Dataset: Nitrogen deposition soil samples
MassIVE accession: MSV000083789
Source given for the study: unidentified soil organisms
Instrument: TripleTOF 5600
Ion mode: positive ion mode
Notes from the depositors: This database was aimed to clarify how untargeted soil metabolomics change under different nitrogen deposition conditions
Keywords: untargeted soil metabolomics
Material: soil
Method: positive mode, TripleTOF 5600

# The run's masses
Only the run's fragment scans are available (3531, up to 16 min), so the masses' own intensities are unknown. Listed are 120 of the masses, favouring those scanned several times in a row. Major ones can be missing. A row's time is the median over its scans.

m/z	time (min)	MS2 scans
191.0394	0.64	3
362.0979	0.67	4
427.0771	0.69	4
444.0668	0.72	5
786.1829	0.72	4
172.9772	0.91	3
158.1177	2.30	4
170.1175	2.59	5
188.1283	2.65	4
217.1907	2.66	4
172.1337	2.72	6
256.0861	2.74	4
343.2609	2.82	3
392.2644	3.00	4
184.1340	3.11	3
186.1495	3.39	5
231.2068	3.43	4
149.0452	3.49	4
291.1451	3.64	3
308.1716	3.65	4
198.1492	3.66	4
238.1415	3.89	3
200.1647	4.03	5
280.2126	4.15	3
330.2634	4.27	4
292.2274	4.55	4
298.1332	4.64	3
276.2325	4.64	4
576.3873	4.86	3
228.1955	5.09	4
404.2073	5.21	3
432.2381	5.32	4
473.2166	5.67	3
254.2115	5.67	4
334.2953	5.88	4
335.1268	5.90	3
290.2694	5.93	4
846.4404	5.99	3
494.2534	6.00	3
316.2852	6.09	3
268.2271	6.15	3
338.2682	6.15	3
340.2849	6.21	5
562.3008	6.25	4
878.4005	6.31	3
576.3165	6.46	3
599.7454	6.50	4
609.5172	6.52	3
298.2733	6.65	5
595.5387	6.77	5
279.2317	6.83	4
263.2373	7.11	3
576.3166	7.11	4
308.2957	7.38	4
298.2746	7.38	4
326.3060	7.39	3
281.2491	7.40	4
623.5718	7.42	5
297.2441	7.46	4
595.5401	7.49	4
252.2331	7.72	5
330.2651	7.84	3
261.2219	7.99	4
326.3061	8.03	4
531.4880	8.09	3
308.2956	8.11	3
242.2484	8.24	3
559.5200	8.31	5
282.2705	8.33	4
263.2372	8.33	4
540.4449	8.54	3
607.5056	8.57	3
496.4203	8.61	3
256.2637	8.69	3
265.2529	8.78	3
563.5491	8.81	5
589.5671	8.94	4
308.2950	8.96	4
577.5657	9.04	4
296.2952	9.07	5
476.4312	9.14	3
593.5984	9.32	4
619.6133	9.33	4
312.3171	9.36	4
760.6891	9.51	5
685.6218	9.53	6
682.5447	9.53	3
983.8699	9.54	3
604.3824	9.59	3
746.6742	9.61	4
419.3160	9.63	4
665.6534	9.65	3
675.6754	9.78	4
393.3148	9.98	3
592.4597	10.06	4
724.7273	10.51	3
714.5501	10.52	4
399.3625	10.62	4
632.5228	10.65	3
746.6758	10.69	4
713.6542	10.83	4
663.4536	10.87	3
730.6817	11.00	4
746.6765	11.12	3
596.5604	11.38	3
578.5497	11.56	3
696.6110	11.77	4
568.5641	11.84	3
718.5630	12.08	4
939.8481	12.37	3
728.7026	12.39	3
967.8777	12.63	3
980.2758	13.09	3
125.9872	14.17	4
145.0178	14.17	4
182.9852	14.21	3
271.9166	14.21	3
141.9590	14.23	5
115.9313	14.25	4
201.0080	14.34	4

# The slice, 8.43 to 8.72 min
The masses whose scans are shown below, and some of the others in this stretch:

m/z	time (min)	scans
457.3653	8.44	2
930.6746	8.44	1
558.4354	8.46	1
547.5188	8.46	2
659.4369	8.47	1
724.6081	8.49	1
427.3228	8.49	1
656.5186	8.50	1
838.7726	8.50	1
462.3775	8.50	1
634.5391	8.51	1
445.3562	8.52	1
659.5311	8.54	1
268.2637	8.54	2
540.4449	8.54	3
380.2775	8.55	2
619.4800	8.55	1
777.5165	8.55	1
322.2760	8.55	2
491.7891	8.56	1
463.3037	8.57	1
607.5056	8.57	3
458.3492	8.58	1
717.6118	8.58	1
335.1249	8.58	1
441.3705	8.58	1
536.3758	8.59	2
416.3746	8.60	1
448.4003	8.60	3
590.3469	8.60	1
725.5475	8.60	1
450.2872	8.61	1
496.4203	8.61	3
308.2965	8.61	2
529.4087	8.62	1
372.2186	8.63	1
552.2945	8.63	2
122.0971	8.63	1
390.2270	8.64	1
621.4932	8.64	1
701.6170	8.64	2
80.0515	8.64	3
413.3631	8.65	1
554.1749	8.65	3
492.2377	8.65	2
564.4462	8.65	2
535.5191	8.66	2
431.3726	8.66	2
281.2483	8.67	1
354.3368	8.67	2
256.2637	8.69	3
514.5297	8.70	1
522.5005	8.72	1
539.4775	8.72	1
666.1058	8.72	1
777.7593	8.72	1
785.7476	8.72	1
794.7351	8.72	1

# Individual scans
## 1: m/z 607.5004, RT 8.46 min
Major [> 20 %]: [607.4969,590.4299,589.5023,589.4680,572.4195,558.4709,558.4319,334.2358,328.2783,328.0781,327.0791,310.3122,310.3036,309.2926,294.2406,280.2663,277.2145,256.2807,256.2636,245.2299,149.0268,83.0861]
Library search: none. Formula: undetermined. By mass alone: 83.0861 C6H11+.

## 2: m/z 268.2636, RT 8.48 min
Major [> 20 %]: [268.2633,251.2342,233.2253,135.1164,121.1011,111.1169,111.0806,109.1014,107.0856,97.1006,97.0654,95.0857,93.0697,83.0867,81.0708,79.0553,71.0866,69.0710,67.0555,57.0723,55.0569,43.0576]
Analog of FA 18:1 amide; mass difference -14.0157, -CH2. 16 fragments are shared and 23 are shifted. Likely C17H33NO, observed as [M+H]+. Reads as one CH2 fewer (demethylated form or lower homolog).
Peak assignments: 67.0555 = C5H7+; 69.0710 = C5H9+; 71.0866 = C5H11+; 79.0553 = C6H7+; 81.0708 = C6H9+; 83.0867 = C6H11+; 93.0697 = C7H9+; 95.0857 = C7H11+; 97.0654 = C6H9O+; 97.1006 = C7H13+; 107.0856 = C8H11+; 109.1014 = C8H13+; 111.0806 = C7H11O+; 111.1169 = C8H15+; 121.1011 = C9H13+; 135.1164 = C10H15+; 233.2253 = C17H29+ (H2O + NH3 lost); 268.2633 = C17H34NO+ precursor

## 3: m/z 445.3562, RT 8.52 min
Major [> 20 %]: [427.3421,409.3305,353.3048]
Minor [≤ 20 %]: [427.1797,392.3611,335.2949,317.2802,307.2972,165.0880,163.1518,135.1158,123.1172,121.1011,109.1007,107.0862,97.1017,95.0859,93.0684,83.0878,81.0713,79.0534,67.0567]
Tentatively the lipid MG 22:1;O2 (C25H48O6, [M+H]+). Estimated probability 0.58.
Peak assignments: 79.0534 = C6H7+; 81.0713 = C6H9+; 95.0859 = C7H11+; 97.1017 = C7H13+; 107.0862 = C8H11+; 109.1007 = C8H13+; 121.1011 = C9H13+; 123.1172 = C9H15+; 335.2949 = C22H39O2+; 353.3048 = C22H41O3+ (C3H8O3 lost); 409.3305 = C25H45O4+ (2 H2O lost); 427.3421 = C25H47O5+ (H2O lost)

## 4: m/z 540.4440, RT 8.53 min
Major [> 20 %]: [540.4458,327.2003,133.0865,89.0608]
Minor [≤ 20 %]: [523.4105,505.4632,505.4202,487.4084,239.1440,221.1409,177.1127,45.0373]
[M+NH4]+ of C28H58O8; a weak lead is CCCCCCCCCCCCCCOCCOCCOCCOCCOCCOCCOCCO or something close to it. Estimated probability 0.58.
Peak assignments: 327.2003 = C14H31O8+; 540.4458 = C28H62NO8+ precursor

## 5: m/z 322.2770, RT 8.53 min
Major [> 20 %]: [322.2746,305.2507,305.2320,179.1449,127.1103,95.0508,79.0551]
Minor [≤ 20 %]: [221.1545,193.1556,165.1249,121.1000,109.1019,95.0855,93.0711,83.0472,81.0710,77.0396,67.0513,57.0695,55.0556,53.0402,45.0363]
Composition C20H36NO2+; not identified further.

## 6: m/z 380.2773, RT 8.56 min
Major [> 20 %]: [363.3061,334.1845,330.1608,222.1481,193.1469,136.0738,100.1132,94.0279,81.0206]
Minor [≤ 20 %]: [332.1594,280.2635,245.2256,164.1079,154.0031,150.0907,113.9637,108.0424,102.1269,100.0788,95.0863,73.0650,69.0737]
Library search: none. Formula: undetermined. By mass alone: 102.1269 C6H16N+, 100.1132 C6H14N+, 95.0863 C7H11+.

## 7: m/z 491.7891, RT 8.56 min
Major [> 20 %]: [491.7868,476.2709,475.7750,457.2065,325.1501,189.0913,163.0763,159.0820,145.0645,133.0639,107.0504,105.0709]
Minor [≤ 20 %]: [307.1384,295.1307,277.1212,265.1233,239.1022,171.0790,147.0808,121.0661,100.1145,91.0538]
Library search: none. Formula: undetermined. By mass alone: 121.0661 C8H9O+, 107.0504 C7H7O+, 105.0709 C8H9+.

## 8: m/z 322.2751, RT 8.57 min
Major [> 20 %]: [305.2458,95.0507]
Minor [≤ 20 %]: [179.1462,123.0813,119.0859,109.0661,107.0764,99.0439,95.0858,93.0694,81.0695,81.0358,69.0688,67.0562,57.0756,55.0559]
Composition C20H36NO2+; not identified further. Estimated probability 1.00.
Peak assignments: 69.0688 = C5H9+; 81.0695 = C6H9+; 93.0694 = C7H9+; 95.0858 = C7H11+; 99.0439 = C5H7O2+; 109.0661 = C7H9O+; 119.0859 = C9H11+; 305.2458 = C20H33O2+ (NH3 lost)

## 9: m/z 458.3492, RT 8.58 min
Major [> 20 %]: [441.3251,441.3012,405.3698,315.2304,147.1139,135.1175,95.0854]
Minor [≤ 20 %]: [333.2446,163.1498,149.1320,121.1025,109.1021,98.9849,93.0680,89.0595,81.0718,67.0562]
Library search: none. Formula: undetermined. Losses from the precursor: NH3 to 441.3251. By mass alone: 135.1175 C10H15+, 121.1025 C9H13+, 95.0854 C7H11+, 89.0595 C4H9O2+. Commonly read as 89.0595 (polyethylene glycol unit), though other structures fit.

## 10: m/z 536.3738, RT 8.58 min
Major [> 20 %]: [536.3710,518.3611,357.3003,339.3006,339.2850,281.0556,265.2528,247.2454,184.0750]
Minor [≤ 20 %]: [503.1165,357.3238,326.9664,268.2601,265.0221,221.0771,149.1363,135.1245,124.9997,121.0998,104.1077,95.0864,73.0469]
LPC 19:1, C27H54NO7P, [M+H]+; lysophosphatidylcholine by its class-specific fragments. Double-bond position and branching are not determined.
Peak assignments: 95.0864 = C7H11+; 104.1077 = C5H14NO+; 124.9997 = C2H6O4P+; 265.2528 = C18H33O+; 357.3003 = C21H41O4+; 518.3611 = C27H53NO6P+ (H2O lost); 536.3710 = C27H55NO7P+ precursor

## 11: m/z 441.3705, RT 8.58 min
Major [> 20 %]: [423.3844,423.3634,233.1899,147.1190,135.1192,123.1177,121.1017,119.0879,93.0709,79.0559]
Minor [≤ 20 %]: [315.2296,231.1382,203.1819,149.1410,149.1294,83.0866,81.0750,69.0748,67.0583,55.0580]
Composition C30H49O2+; not identified further. A better scan would help confirm this.

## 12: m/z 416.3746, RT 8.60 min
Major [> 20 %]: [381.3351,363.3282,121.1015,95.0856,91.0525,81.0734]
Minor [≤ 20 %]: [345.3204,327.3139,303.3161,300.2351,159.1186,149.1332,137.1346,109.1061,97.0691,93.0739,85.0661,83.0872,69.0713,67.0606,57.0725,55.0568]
Composition C24H50NO4+; not identified further. Another ion of the same compound would help confirm this. Estimated probability 0.94.
Peak assignments: 69.0713 = C5H9+; 85.0661 = C5H9O+; 95.0856 = C7H11+; 121.1015 = C9H13+; 149.1332 = C11H17+; 363.3282 = C24H43O2+ (2 H2O + NH3 lost); 381.3351 = C24H45O3+ (H2O + NH3 lost)

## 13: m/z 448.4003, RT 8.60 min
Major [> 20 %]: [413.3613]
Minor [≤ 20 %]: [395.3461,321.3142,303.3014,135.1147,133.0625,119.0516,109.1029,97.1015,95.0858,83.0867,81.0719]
Composition C25H54NO5+; not identified further. Another ion of the same compound would help confirm this. Estimated probability 0.92.
Peak assignments: 83.0867 = C6H11+; 97.1015 = C7H13+; 321.3142 = C22H41O+; 413.3613 = C25H49O4+ (H2O + NH3 lost)

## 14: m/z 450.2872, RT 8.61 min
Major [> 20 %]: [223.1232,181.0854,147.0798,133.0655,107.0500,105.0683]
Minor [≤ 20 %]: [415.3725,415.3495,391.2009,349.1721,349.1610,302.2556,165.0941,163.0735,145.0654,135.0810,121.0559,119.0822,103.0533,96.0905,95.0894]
Likely formula C25H36O6 ([M+NH4]+, ion C25H40NO6+). Estimated probability 0.96. Likely class: Benzene and substituted derivatives.
Peak assignments: 103.0533 = C8H7+; 107.0500 = C7H7O+; 133.0655 = C9H9O+; 135.0810 = C9H11O+; 145.0654 = C10H9O+; 147.0798 = C10H11O+; 181.0854 = C10H13O3+

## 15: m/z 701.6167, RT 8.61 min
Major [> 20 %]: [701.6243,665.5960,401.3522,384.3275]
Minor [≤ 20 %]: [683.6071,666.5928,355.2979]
[M+H]+ of C44H80N2O4; a weak lead is CCCCCCC(O)CCCCCCCCCCC(=O)NCc1cccc(CNC(=O)CCCCCCCCCCC(O)CCCCCC)c1 or something close to it. Estimated probability 0.55. Likely class: Fatty Acyls.
Peak assignments: 384.3275 = C26H42NO+; 401.3522 = C26H45N2O+; 665.5960 = C44H77N2O2+ (2 H2O lost); 683.6071 = C44H79N2O3+ (H2O lost); 701.6243 = C44H81N2O4+ precursor

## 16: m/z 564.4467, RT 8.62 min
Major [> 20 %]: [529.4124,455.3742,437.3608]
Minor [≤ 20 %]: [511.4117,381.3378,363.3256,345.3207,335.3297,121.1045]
Likely formula C30H58O8 ([M+NH4]+, ion C30H62NO8+). Estimated probability 0.99.
Peak assignments: 437.3608 = C27H49O4+; 455.3742 = C27H51O5+; 529.4124 = C30H57O7+ (H2O + NH3 lost)
Chance of each structure for C30H58O8 [M+NH4]+: bis(2,3-dihydroxypropyl) tetracosanedioate, O=C(CCCCCCCCCCCCCCCCCCCCCCC(=O)OCC(O)CO)OCC(O)CO (0.49); O=C(CCCCCCCCCCCCCCCCCCCCCCC(=O)OC(CO)CO)OC(CO)CO (in silico) (0.03); something else (0.48)

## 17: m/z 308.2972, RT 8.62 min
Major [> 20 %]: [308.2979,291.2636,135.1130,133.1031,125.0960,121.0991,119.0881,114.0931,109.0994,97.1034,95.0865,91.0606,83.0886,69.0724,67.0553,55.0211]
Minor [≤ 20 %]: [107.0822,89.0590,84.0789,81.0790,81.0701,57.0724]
Best ion formula, uncertain: C20H38NO+. This spectrum alone may not be enough to confirm it. Some main peaks are unassigned, so the spectrum may be mixed.

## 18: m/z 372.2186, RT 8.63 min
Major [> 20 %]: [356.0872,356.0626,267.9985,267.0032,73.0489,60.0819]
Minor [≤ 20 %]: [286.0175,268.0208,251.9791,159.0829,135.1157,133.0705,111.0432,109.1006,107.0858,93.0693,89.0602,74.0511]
Best ion formula, uncertain: C22H30NO4+. Another ion of the same compound would help confirm this. Some main peaks are unassigned, so the spectrum may be mixed.

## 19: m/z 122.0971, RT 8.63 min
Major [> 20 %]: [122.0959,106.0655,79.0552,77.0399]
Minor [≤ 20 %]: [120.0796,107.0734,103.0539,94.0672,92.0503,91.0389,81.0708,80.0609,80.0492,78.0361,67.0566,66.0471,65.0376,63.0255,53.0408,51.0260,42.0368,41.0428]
Likely formula C8H11N ([M+H]+, ion C8H12N+). Estimated probability 0.98. Likely class: Pyridines and derivatives.
Peak assignments: 65.0376 = C5H5+ (C3H7N lost); 77.0399 = C6H5+ (C2H7N lost); 79.0552 = C6H7+ (C2H5N lost); 80.0492 = C5H6N+ (C3H6 lost); 81.0708 = C6H9+ (C2H3N lost); 92.0503 = C6H6N+ (C2H6 lost); 106.0655 = C7H8N+ (CH4 lost); 107.0734 = C7H9N+•; 122.0959 = C8H12N+ precursor
Chance of each structure for C8H11N [M+H]+: 2,4,6-Trimethylpyridine, Cc1cc(C)nc(C)c1 (0.28); 2,3,6-trimethylpyridine, Cc1ccc(C)c(C)n1 (0.06); 2,3,5-Trimethylpyridine, Cc1cnc(C)c(C)c1 (0.04); something else (0.62)

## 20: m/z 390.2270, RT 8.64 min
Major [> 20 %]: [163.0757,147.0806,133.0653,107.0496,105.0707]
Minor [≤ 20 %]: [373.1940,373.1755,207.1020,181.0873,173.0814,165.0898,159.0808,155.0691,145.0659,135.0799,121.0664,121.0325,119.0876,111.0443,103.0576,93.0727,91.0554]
Composition C22H32NO5+; not identified further. Estimated probability 0.99.
Peak assignments: 91.0554 = C7H7+; 105.0707 = C8H9+; 107.0496 = C7H7O+; 111.0443 = C6H7O2+; 121.0664 = C8H9O+; 133.0653 = C9H9O+; 135.0799 = C9H11O+; 145.0659 = C10H9O+; 147.0806 = C10H11O+; 159.0808 = C11H11O+; 163.0757 = C10H11O2+; 173.0814 = C8H13O4+; 181.0873 = C10H13O3+; 207.1020 = C12H15O3+

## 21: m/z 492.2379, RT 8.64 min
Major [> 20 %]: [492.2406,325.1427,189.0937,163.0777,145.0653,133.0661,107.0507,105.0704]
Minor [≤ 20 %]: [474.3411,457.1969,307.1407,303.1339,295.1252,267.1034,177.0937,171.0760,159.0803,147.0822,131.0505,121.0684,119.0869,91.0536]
Composition C29H34NO6+; not identified further. Estimated probability 0.99.
Peak assignments: 91.0536 = C7H7+; 105.0704 = C8H9+; 107.0507 = C7H7O+; 119.0869 = C9H11+; 131.0505 = C9H7O+; 133.0661 = C9H9O+; 145.0653 = C10H9O+; 159.0803 = C11H11O+; 267.1034 = C17H15O3+; 325.1427 = C20H21O4+; 492.2406 = C29H34NO6+ precursor

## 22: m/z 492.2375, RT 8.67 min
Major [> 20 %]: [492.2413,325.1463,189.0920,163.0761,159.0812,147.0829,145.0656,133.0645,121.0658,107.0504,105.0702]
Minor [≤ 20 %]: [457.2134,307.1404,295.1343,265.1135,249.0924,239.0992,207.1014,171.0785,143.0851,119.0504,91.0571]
Composition C29H34NO6+; not identified further. Estimated probability 0.99.
Peak assignments: 105.0702 = C8H9+; 107.0504 = C7H7O+; 119.0504 = C8H7O+; 121.0658 = C8H9O+; 133.0645 = C9H9O+; 143.0851 = C11H11+; 145.0656 = C10H9O+; 159.0812 = C11H11O+; 163.0761 = C10H11O2+; 189.0920 = C12H13O2+; 207.1014 = C12H15O3+; 249.0924 = C17H13O2+; 295.1343 = C19H19O3+; 307.1404 = C16H21NO5+•; 492.2413 = C29H34NO6+ precursor

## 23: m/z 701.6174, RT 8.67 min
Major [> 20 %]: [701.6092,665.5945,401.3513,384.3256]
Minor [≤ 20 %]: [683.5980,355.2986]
[M+H]+ of C44H80N2O4; a weak lead is CCCCCCC(O)CCCCCCCCCCC(=O)NCc1cccc(CNC(=O)CCCCCCCCCCC(O)CCCCCC)c1 or something close to it. Estimated probability 0.55. Likely class: Fatty Acyls.
Peak assignments: 384.3256 = C26H42NO+; 665.5945 = C44H77N2O2+ (2 H2O lost)

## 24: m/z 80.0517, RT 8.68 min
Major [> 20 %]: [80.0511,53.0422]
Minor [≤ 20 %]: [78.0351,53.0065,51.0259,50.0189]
Composition C5H6N+; not identified further.

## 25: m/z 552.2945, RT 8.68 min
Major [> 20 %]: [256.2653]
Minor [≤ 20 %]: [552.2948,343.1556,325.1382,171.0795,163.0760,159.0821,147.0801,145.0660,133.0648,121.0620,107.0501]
Best ion formula, uncertain: C32H42NO7+. A better scan would help confirm this. Estimated probability 0.78.
Peak assignments: 107.0501 = C7H7O+; 133.0648 = C9H9O+; 145.0660 = C10H9O+; 147.0801 = C10H11O+; 159.0821 = C11H11O+; 163.0760 = C10H11O2+; 256.2653 = C16H34NO+; 552.2948 = C32H42NO7+ precursor

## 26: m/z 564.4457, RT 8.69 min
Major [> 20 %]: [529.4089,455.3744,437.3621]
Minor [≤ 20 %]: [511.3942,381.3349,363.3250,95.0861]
Likely formula C30H58O8 ([M+NH4]+, ion C30H62NO8+). Estimated probability 1.00. Likely class: Glycerolipids.
Peak assignments: 437.3621 = C27H49O4+; 455.3744 = C27H51O5+; 529.4089 = C30H57O7+ (H2O + NH3 lost)
Chance of each structure for C30H58O8 [M+NH4]+: bis(2,3-dihydroxypropyl) tetracosanedioate, O=C(CCCCCCCCCCCCCCCCCCCCCCC(=O)OCC(O)CO)OCC(O)CO (0.49); O=C(CCCCCCCCCCCCCCCCCCCCCCC(=O)OC(CO)CO)OC(CO)CO (in silico) (0.03); something else (0.48)

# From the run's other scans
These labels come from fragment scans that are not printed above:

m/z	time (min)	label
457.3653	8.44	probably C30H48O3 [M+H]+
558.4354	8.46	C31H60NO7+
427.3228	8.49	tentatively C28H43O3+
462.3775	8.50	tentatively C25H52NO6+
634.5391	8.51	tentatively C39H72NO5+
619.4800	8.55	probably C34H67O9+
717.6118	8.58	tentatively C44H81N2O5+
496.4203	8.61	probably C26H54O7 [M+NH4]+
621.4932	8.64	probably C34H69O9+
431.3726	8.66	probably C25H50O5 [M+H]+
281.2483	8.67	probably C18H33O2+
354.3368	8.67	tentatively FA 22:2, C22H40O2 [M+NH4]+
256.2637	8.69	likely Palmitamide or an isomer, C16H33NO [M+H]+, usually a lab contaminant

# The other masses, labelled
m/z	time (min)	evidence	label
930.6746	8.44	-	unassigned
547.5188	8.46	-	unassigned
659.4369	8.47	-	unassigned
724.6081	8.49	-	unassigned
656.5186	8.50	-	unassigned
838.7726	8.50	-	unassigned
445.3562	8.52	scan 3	tentatively MG 22:1;O2, C25H48O6 [M+H]+
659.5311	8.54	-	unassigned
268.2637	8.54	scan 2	probably C17H33NO [M+H]+
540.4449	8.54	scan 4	tentatively CCCCCCCCCCCCCCOCCOCCOCCOCCOCCOCCOCCO or an isomer, C28H58O8 [M+NH4]+, usually a lab contaminant
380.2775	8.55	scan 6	unassigned
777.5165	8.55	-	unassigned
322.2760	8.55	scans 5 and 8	probably C20H36NO2+
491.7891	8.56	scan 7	unassigned
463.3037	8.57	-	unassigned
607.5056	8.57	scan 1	unassigned
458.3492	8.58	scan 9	unassigned
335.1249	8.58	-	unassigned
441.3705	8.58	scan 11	probably C30H49O2+
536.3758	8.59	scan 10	LPC 19:1, C27H54NO7P [M+H]+
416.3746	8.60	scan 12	probably C24H50NO4+
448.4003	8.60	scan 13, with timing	probably [M+NH4]+ of the molecule that gives 431.3726 (C25H50O5)
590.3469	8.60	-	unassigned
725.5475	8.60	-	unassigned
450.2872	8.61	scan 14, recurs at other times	probably C25H36O6 [M+NH4]+ (perhaps background, or a peak's tail)
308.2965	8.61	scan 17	tentatively C20H38NO+ (the spectrum may be mixed)
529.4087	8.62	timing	probably [M+H-H2O]+ of the molecule that gives 564.4462 (C30H58O8)
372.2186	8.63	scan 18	tentatively C22H30NO4+ (the spectrum may be mixed)
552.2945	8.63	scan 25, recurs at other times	tentatively C32H42NO7+ (perhaps background, or a peak's tail)
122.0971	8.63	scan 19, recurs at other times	probably C8H11N [M+H]+ (perhaps background, or a peak's tail)
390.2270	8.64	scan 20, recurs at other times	C22H32NO5+ (perhaps background, or a peak's tail)
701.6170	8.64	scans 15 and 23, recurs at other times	tentatively CCCCCCC(O)CCCCCCCCCCC(=O)NCc1cccc(CNC(=O)CCCCCCCCCCC(O)CCCCCC)c1 or an isomer, C44H80N2O4 [M+H]+, usually a lab contaminant (perhaps background, or a peak's tail)
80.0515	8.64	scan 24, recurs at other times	probably C5H6N+ (perhaps background, or a peak's tail)
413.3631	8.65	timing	probably [M+H-H2O]+ of the molecule that gives 431.3726 (C25H50O5)
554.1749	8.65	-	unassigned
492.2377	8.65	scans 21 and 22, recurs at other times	C29H34NO6+ (perhaps background, or a peak's tail)
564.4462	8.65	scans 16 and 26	probably C30H58O8 [M+NH4]+
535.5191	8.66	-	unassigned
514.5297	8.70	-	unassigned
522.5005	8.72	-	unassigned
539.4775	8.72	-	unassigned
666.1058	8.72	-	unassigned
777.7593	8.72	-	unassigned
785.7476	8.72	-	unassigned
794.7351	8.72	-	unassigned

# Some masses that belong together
- At 8.65 min, 2 masses probably come from one molecule, C30H58O8: 564.4462 [M+NH4]+ and 529.4087 [M+H-H2O]+.
- At 8.66 min, 3 masses probably come from one molecule, C25H50O5: 431.3726 [M+H]+, 448.4003 [M+NH4]+ and 413.3631 [M+H-H2O]+.